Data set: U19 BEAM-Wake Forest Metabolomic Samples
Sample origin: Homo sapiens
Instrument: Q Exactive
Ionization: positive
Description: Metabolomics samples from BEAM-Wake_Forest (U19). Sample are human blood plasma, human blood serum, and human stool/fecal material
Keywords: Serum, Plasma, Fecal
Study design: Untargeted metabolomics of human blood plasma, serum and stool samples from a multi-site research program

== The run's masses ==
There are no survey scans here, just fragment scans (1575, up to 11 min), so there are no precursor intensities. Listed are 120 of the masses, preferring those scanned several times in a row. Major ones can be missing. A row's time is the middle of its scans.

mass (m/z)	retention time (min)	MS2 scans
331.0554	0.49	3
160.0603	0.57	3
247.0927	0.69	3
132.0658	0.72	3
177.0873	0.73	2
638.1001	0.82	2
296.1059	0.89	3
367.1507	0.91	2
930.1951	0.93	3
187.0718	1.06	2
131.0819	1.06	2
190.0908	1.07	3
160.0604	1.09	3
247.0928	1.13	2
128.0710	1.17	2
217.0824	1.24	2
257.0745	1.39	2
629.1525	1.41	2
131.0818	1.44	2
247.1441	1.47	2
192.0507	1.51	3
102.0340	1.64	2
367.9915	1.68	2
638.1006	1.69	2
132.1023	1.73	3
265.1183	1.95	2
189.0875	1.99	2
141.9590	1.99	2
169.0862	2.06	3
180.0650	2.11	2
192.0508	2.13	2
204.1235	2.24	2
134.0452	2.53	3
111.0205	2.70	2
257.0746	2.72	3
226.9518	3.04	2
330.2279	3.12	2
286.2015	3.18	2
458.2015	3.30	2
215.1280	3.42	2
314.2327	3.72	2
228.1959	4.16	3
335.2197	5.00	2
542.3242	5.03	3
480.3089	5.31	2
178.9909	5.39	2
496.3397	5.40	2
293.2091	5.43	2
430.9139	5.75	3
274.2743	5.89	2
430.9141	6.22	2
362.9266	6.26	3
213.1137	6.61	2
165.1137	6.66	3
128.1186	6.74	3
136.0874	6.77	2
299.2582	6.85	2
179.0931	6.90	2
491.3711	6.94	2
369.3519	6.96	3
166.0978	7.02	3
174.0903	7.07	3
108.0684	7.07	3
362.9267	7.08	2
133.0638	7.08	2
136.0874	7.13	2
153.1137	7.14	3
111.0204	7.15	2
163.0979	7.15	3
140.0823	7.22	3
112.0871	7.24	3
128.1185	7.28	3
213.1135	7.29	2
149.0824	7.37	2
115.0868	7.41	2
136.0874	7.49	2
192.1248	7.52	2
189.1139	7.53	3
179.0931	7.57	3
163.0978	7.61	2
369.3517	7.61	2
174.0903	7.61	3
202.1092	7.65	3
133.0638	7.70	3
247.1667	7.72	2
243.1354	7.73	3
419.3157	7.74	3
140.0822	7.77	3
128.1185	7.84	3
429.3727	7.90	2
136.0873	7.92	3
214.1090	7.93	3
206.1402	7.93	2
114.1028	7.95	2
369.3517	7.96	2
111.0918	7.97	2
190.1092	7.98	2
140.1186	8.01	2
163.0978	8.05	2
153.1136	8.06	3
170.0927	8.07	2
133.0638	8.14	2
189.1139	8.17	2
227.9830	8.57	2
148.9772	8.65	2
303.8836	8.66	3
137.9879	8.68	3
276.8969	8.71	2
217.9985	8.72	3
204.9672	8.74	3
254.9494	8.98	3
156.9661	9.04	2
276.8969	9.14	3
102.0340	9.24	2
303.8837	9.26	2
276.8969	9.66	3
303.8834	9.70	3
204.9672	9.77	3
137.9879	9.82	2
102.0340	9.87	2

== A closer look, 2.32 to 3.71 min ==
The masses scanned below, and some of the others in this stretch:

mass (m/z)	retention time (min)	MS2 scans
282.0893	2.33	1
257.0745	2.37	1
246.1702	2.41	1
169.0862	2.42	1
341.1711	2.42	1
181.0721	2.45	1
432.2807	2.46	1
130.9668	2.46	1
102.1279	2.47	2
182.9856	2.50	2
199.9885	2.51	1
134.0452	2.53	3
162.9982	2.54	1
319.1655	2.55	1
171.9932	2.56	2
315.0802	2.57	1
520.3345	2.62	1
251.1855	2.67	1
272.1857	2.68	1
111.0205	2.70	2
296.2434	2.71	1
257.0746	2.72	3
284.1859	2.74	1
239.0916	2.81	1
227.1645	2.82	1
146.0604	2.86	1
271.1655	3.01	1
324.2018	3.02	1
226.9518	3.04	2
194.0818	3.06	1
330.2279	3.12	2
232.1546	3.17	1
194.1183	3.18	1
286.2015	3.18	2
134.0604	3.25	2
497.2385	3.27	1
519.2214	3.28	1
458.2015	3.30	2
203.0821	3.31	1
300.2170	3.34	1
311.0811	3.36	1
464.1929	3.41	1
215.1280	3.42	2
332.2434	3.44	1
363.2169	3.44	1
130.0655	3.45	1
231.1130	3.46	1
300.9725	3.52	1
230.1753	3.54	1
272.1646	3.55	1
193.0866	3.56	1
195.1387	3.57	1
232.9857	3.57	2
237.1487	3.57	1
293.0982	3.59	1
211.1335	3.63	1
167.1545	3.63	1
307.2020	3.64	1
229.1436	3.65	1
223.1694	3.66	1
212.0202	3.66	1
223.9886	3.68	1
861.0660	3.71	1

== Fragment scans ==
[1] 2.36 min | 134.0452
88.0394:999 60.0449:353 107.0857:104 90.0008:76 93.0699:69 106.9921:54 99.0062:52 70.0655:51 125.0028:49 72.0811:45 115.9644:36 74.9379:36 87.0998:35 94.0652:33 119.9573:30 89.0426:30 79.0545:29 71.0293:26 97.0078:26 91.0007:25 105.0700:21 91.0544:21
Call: [M+H]+ of C4H7NO4, probably Iminodiacetic acid, O=C(O)CNCC(=O)O. Estimated probability 0.80. Class: Carboxylic acids and derivatives.
Candidates for C4H7NO4 [M+H]+, with the chance of each: Iminodiacetic acid, O=C(O)CNCC(=O)O, p=80%; other, p=20%
Annotated peaks: 60.0449 C2H6NO+ (C2H2O3 lost); 88.0394 C3H6NO2+ (CH2O2 lost)

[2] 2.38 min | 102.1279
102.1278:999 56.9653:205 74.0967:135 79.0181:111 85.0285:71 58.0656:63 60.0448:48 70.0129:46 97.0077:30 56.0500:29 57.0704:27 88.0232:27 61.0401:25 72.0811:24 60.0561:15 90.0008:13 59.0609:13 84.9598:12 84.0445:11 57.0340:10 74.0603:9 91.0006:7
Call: C6H16N+; most likely C6H15N as [M+H]+. No structure assigned.

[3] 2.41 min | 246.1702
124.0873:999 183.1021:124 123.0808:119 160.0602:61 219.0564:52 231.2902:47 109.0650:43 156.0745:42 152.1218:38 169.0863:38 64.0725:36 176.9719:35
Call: The ion is C12H24NO4+. A better scan would help confirm this.

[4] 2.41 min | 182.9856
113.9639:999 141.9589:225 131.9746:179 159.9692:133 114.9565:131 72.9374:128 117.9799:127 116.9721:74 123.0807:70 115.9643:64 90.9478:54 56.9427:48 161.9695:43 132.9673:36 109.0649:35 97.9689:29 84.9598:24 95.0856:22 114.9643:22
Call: Likely inorganic or metal-containing ion. Estimated probability 0.80.

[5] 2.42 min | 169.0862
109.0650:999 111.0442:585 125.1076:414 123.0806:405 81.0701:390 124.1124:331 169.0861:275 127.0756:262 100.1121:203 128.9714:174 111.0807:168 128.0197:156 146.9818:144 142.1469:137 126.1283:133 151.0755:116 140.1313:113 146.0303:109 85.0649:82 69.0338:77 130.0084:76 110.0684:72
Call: C9H13O3+; most likely C9H12O3 as [M+H]+. No structure assigned. Estimated probability 0.76.
Candidates for C9H12O3 [M+H]+, with the chance of each: 3-methyl-2-(3-oxobutyl)-2H-furan-5-one, CC(=O)CCC1OC(=O)C=C1C, p=13%; 3,5-dimethyl-5-(2-oxopropyl)furan-2-one, CC(=O)CC1(C)C=C(C)C(=O)O1, p=5%; CC(=O)CCC1=C(C)COC1=O (in silico), p=4%; other, p=78%
Annotated peaks: 69.0338 C4H5O+; 81.0701 C6H9+ (C3H4O3 lost); 85.0649 C5H9O+ (C4H4O2 lost); 109.0650 C7H9O+ (C2H4O2 lost); 111.0442 C6H7O2+ (C3H6O lost); 111.0807 C7H11O+ (C2H2O2 lost); 123.0806 C8H11O+ (CH2O2 lost); 127.0756 C7H11O2+ (C2H2O lost); 151.0755 C9H11O2+ (H2O lost); 169.0861 precursor

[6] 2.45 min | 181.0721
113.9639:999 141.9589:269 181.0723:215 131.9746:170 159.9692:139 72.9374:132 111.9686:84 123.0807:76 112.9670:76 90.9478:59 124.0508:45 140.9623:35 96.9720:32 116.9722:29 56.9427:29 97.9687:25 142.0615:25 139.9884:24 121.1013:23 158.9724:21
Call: Ion formula probably C7H9N4O2+. Some main peaks are unassigned, so the spectrum may be mixed.

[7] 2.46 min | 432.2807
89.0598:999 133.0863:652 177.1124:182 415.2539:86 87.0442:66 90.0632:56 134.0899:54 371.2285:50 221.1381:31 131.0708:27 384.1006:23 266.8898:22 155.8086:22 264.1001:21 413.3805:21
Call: [M+NH4]+ of C18H38O10, probably Nonaethylene glycol, OCCOCCOCCOCCOCCOCCOCCOCCOCCO. Estimated probability 0.87. Class: Organooxygen compounds.
Candidates for C18H38O10 [M+NH4]+, with the chance of each: Nonaethylene glycol, OCCOCCOCCOCCOCCOCCOCCOCCOCCO, p=87%; other, p=13%
Annotated peaks: 87.0442 C4H7O2+; 89.0598 C4H9O2+ from *CCOCCO; 133.0863 C6H13O3+ from *CCOCCOCCO; 177.1124 C8H17O4+ from *CCOCCOCCOCCO; 371.2285 C16H35O9+ from *OCCOCCOCCOCCOCCOCCOCCOCCO; 415.2539 C18H39O10+ (NH3 lost)

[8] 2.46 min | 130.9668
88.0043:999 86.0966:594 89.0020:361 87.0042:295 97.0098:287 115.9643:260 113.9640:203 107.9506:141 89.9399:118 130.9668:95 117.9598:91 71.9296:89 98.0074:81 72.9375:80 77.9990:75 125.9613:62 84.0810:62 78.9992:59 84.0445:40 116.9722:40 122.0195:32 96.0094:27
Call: Probably not a sample metabolite as such: iron adduct ion, FeC2H5NO2+. A better scan would help confirm this. Estimated probability 0.95.

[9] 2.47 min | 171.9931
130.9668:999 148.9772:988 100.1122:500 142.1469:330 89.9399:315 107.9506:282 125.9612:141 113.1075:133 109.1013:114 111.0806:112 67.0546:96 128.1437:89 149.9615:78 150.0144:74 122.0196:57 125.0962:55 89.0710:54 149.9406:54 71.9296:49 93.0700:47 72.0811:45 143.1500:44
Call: Probably not a sample metabolite as such: iron adduct ion, FeC4H8N2O2+. Estimated probability 0.97.

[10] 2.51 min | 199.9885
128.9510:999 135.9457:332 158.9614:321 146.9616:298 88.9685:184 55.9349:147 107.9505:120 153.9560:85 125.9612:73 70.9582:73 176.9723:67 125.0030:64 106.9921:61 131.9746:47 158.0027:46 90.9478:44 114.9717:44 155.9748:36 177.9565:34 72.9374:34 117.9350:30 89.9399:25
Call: Likely inorganic or metal-containing ion. Estimated probability 0.80.

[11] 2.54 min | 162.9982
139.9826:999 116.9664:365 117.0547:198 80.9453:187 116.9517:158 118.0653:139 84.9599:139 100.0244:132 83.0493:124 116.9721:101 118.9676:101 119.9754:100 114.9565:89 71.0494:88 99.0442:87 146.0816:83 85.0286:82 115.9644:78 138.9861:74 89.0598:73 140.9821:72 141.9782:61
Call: Likely inorganic or metal-containing ion. A better scan would help confirm this. Estimated probability 0.78.

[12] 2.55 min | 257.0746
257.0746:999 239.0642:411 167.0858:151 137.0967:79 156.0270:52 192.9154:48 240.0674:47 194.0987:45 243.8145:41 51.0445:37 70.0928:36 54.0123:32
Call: Ion formula probably C14H13N2OS+. A better scan would help confirm this. Estimated probability 0.70.
Candidates for C14H12N2OS [M+H]+, with the chance of each: OCc1nc2ccc(Sc3ccccc3)cc2[nH]1 (in silico), p=8%; [2-amino-5-(1,3-benzothiazol-2-yl)phenyl]methanol, Nc1ccc(-c2nc3ccccc3s2)cc1CO, p=5%; other, p=87%
Annotated peaks: 167.0858 C13H11+ (CH2N2OS lost); 239.0642 C14H11N2S+ (H2O lost); 257.0746 precursor

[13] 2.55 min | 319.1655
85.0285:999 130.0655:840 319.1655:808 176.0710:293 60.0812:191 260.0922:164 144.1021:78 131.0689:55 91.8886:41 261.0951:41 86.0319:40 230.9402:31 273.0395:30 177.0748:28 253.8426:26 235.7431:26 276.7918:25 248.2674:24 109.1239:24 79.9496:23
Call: [M+H]+ of C17H22N2O4; best candidate, uncertain: C[N+](C)(C)CC(CC(=O)[O-])OC(=O)Cc1c[nH]c2ccccc12. Estimated probability 0.62. Class: Indoles and derivatives.
Candidates for C17H22N2O4 [M+H]+, with the chance of each: C[N+](C)(C)CC(CC(=O)[O-])OC(=O)Cc1c[nH]c2ccccc12, p=62%; other, p=38%
Annotated peaks: 60.0812 C3H10N+; 85.0285 C4H5O2+; 130.0655 C9H8N+; 144.1021 C7H14NO2+; 176.0710 C10H10NO2+; 260.0922 C14H14NO4+ (C3H9N lost); 319.1655 precursor

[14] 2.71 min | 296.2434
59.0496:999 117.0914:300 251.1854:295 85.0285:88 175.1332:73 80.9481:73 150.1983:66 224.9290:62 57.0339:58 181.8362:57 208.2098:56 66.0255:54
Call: Ion formula probably C14H34NO5+. Estimated probability 0.71.
Candidates for C14H30O5 [M+NH4]+, with the chance of each: CCOCC(C)OCC(C)OCC(C)OCC(C)O, p=27%; 2-[2-[2-(2-ethoxypropoxy)propoxy]propoxy]propan-1-ol, CCOC(C)COC(C)COC(C)COC(C)CO, p=8%; CCOCCCOCCCOCCCOCCCO (in silico), p=3%; other, p=62%
Annotated peaks: 57.0339 C3H5O+; 59.0496 C3H7O+; 85.0285 C4H5O2+; 117.0914 C6H13O2+; 251.1854 C12H27O5+ (C2H7N lost)

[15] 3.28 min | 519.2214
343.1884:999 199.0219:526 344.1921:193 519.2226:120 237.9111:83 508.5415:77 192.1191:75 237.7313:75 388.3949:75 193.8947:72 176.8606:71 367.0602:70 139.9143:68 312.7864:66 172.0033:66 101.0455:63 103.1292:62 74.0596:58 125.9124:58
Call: C25H36NaO10+; most likely C25H36O10 as [M+Na]+. No structure assigned. This ion alone may not settle the call. Estimated probability 0.82.
Annotated peaks: 199.0219 C6H8NaO6+; 343.1884 C19H28NaO4+; 519.2226 precursor

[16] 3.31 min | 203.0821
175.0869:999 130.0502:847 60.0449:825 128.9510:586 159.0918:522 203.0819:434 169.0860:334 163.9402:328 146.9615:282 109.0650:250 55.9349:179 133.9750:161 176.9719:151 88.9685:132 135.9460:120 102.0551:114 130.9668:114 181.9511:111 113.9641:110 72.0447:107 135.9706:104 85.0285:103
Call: Precursor loses CO to 175.0869, CO2 to 159.0918. Fragments with one fitting formula: 159.0918 C10H11N2+, 109.0650 C7H9O+, 85.0285 C4H5O2+. Commonly read as 159.0918 (tryptophan immonium), though other structures fit. No confident formula. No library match.

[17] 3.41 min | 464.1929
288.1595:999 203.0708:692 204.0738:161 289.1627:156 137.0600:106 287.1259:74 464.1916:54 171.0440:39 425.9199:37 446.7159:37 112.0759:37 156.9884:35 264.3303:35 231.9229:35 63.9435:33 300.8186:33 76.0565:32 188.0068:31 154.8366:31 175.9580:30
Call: Ion formula probably C23H30NO9+. A better scan would help confirm this. Estimated probability 0.74.
Candidates for C23H29NO9 [M+H]+, with the chance of each: COc1cc(C=CC=CC(=O)N2CCCCC2)ccc1OC1OC(C(=O)O)C(O)C(O)C1O (in silico), p=13%; other, p=87%
Annotated peaks: 137.0600 C8H9O2+; 203.0708 C12H11O3+; 288.1595 C17H22NO3+; 464.1916 precursor

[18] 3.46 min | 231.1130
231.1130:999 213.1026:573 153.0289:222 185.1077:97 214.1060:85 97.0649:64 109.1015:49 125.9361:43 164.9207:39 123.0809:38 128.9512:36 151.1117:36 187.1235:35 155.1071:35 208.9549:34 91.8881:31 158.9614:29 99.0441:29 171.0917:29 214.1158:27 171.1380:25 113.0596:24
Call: C13H15N2O2+; most likely C13H14N2O2 as [M+H]+. No structure assigned. Estimated probability 0.76.
Annotated peaks: 97.0649 C6H9O+; 99.0441 C5H7O2+; 113.0596 C6H9O2+; 123.0809 C8H11O+; 171.0917 C11H11N2+ (C2H4O2 lost); 185.1077 C12H13N2+ (CH2O2 lost); 187.1235 C12H15N2+ (CO2 lost); 213.1026 C13H13N2O+ (H2O lost); 231.1130 precursor

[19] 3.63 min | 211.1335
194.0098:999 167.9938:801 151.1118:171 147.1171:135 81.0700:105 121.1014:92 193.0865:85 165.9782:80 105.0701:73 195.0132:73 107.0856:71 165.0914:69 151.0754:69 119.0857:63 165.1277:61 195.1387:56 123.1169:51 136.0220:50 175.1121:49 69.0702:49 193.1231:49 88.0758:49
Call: Ion formula probably C12H19O3+. Some main peaks are unassigned, so the spectrum may be mixed.

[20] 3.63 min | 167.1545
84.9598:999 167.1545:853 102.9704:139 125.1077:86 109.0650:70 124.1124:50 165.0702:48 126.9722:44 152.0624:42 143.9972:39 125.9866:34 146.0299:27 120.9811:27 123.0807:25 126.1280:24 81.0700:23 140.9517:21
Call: Ion formula probably C10H19N2+. The call may need more than this one scan.

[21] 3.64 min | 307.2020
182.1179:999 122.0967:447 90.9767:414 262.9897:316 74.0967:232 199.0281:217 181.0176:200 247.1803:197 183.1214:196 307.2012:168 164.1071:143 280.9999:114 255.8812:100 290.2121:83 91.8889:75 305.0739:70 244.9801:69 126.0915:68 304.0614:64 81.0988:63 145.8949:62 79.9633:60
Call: C17H27N2O3+; most likely C17H26N2O3 as [M+H]+. No structure assigned. A better scan would help confirm this. Estimated probability 0.75.
Annotated peaks: 74.0967 C4H12N+; 122.0967 C8H12N+; 126.0915 C7H12NO+; 164.1071 C10H14NO+; 182.1179 C10H16NO2+; 247.1803 C15H23N2O+ (C2H4O2 lost); 307.2012 precursor

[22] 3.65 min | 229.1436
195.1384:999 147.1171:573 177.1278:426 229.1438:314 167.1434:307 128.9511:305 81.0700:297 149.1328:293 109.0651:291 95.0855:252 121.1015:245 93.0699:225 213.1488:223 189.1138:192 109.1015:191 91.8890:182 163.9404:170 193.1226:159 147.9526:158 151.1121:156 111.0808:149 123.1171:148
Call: C12H21O4+; most likely C12H20O4 as [M+H]+. No structure assigned. Estimated probability 0.85.
Annotated peaks: 81.0700 C6H9+; 93.0699 C7H9+; 95.0855 C7H11+; 109.0651 C7H9O+; 109.1015 C8H13+; 111.0808 C7H11O+; 121.1015 C9H13+; 123.1171 C9H15+; 147.1171 C11H15+; 149.1328 C11H17+ (CH4O4 lost); 151.1121 C10H15O+ (C2H6O3 lost); 167.1434 C11H19O+ (CH2O3 lost); 193.1226 C12H17O2+ (2 H2O lost); 229.1438 precursor

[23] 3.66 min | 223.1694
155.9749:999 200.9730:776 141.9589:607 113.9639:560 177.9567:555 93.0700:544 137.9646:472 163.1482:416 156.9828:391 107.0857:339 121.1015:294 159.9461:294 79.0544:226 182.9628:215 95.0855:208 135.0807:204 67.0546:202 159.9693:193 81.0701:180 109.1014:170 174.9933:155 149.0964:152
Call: Ion formula probably C14H23O2+. Some main peaks are unassigned, so the spectrum may be mixed.

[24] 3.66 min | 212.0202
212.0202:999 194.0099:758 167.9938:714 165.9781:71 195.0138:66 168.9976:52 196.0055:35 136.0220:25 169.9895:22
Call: [M+H]+ of C9H9NOS2, probably 2-(1,3-benzothiazol-2-ylsulfanyl)ethanol, OCCSc1nc2ccccc2s1. Estimated probability 0.79. Class: Benzothiazoles.
Candidates for C9H9NOS2 [M+H]+, with the chance of each: 2-(1,3-benzothiazol-2-ylsulfanyl)ethanol, OCCSc1nc2ccccc2s1, p=79%; other, p=21%
Annotated peaks: 165.9781 C7H4NS2+ (C2H6O lost); 167.9938 C7H6NS2+ (C2H4O lost); 194.0099 C9H8NS2+ (H2O lost); 212.0202 precursor

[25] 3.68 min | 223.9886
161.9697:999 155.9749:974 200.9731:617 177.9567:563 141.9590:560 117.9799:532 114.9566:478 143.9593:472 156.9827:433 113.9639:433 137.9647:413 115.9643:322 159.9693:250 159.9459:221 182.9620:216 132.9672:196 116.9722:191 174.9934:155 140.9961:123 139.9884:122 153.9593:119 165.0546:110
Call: Likely inorganic or metal-containing ion. Estimated probability 0.80.

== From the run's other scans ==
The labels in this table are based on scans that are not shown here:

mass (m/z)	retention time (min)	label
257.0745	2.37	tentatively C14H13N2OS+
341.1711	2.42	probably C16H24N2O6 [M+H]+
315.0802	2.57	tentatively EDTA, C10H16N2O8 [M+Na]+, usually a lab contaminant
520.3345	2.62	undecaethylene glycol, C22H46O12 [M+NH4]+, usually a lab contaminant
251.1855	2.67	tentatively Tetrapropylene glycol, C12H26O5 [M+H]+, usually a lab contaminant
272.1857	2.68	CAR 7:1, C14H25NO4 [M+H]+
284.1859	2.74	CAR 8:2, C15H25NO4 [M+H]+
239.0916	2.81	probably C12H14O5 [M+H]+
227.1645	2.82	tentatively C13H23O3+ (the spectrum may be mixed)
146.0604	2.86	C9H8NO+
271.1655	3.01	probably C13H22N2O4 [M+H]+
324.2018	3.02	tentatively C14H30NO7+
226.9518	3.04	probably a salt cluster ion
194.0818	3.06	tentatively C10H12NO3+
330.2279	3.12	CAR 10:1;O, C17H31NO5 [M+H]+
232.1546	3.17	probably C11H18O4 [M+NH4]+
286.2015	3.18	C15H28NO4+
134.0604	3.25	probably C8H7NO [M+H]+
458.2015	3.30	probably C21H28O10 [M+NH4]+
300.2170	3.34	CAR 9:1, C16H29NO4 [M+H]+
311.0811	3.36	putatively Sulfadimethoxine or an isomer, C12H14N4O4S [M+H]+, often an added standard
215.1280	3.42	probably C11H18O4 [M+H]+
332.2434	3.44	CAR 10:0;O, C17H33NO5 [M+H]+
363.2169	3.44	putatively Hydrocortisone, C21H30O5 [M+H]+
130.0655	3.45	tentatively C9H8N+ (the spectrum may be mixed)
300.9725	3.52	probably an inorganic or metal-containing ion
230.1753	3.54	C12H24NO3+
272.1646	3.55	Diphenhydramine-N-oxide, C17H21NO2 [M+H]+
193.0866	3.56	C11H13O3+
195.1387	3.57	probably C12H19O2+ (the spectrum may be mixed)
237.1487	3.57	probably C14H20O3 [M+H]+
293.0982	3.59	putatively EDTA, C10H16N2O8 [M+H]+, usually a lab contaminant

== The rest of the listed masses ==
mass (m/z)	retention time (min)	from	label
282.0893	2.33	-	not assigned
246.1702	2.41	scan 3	probably C12H24NO4+
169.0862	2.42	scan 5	probably C9H12O3 [M+H]+
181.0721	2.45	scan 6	tentatively C7H9N4O2+ (the spectrum may be mixed)
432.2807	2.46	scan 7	likely Nonaethylene glycol, C18H38O10 [M+NH4]+, usually a lab contaminant
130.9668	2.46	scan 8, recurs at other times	probably an iron adduct ion (perhaps background, or a peak's tail)
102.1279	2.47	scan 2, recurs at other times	probably C6H15N [M+H]+ (perhaps background, or a peak's tail)
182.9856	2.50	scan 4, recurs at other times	probably an inorganic or metal-containing ion (perhaps background, or a peak's tail)
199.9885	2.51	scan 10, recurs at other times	probably an inorganic or metal-containing ion (perhaps background, or a peak's tail)
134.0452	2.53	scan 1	likely Iminodiacetic acid, C4H7NO4 [M+H]+
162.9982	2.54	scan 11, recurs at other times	probably an inorganic or metal-containing ion (perhaps background, or a peak's tail)
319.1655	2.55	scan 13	tentatively C[N+](C)(C)CC(CC(=O)[O-])OC(=O)Cc1c[nH]c2ccccc12, C17H22N2O4 [M+H]+
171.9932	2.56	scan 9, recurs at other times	probably an iron adduct ion (perhaps background, or a peak's tail)
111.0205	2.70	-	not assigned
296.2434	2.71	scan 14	tentatively C14H34NO5+
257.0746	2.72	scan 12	tentatively C14H13N2OS+
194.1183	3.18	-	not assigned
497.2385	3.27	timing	probably [M+H]+ of the molecule that gives 519.2214 (C25H36O10)
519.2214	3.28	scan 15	probably C25H36O10 [M+Na]+
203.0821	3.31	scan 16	not assigned
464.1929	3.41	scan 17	tentatively C23H30NO9+
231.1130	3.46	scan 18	probably C13H14N2O2 [M+H]+
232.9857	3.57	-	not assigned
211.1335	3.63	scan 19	tentatively C12H19O3+ (the spectrum may be mixed)
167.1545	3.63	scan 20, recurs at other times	tentatively C10H19N2+ (perhaps background, or a peak's tail)
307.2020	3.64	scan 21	probably C17H26N2O3 [M+H]+
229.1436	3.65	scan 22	probably C12H20O4 [M+H]+
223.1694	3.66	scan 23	tentatively C14H23O2+ (the spectrum may be mixed)
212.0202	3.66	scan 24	likely 2-(1,3-benzothiazol-2-ylsulfanyl)ethanol, C9H9NOS2 [M+H]+, usually a lab contaminant
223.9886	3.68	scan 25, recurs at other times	probably an inorganic or metal-containing ion (perhaps background, or a peak's tail)
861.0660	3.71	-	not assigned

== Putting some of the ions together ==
- At 3.28 min, 2 masses probably come from one molecule, C25H36O10: 519.2214 [M+Na]+ and 497.2385 [M+H]+.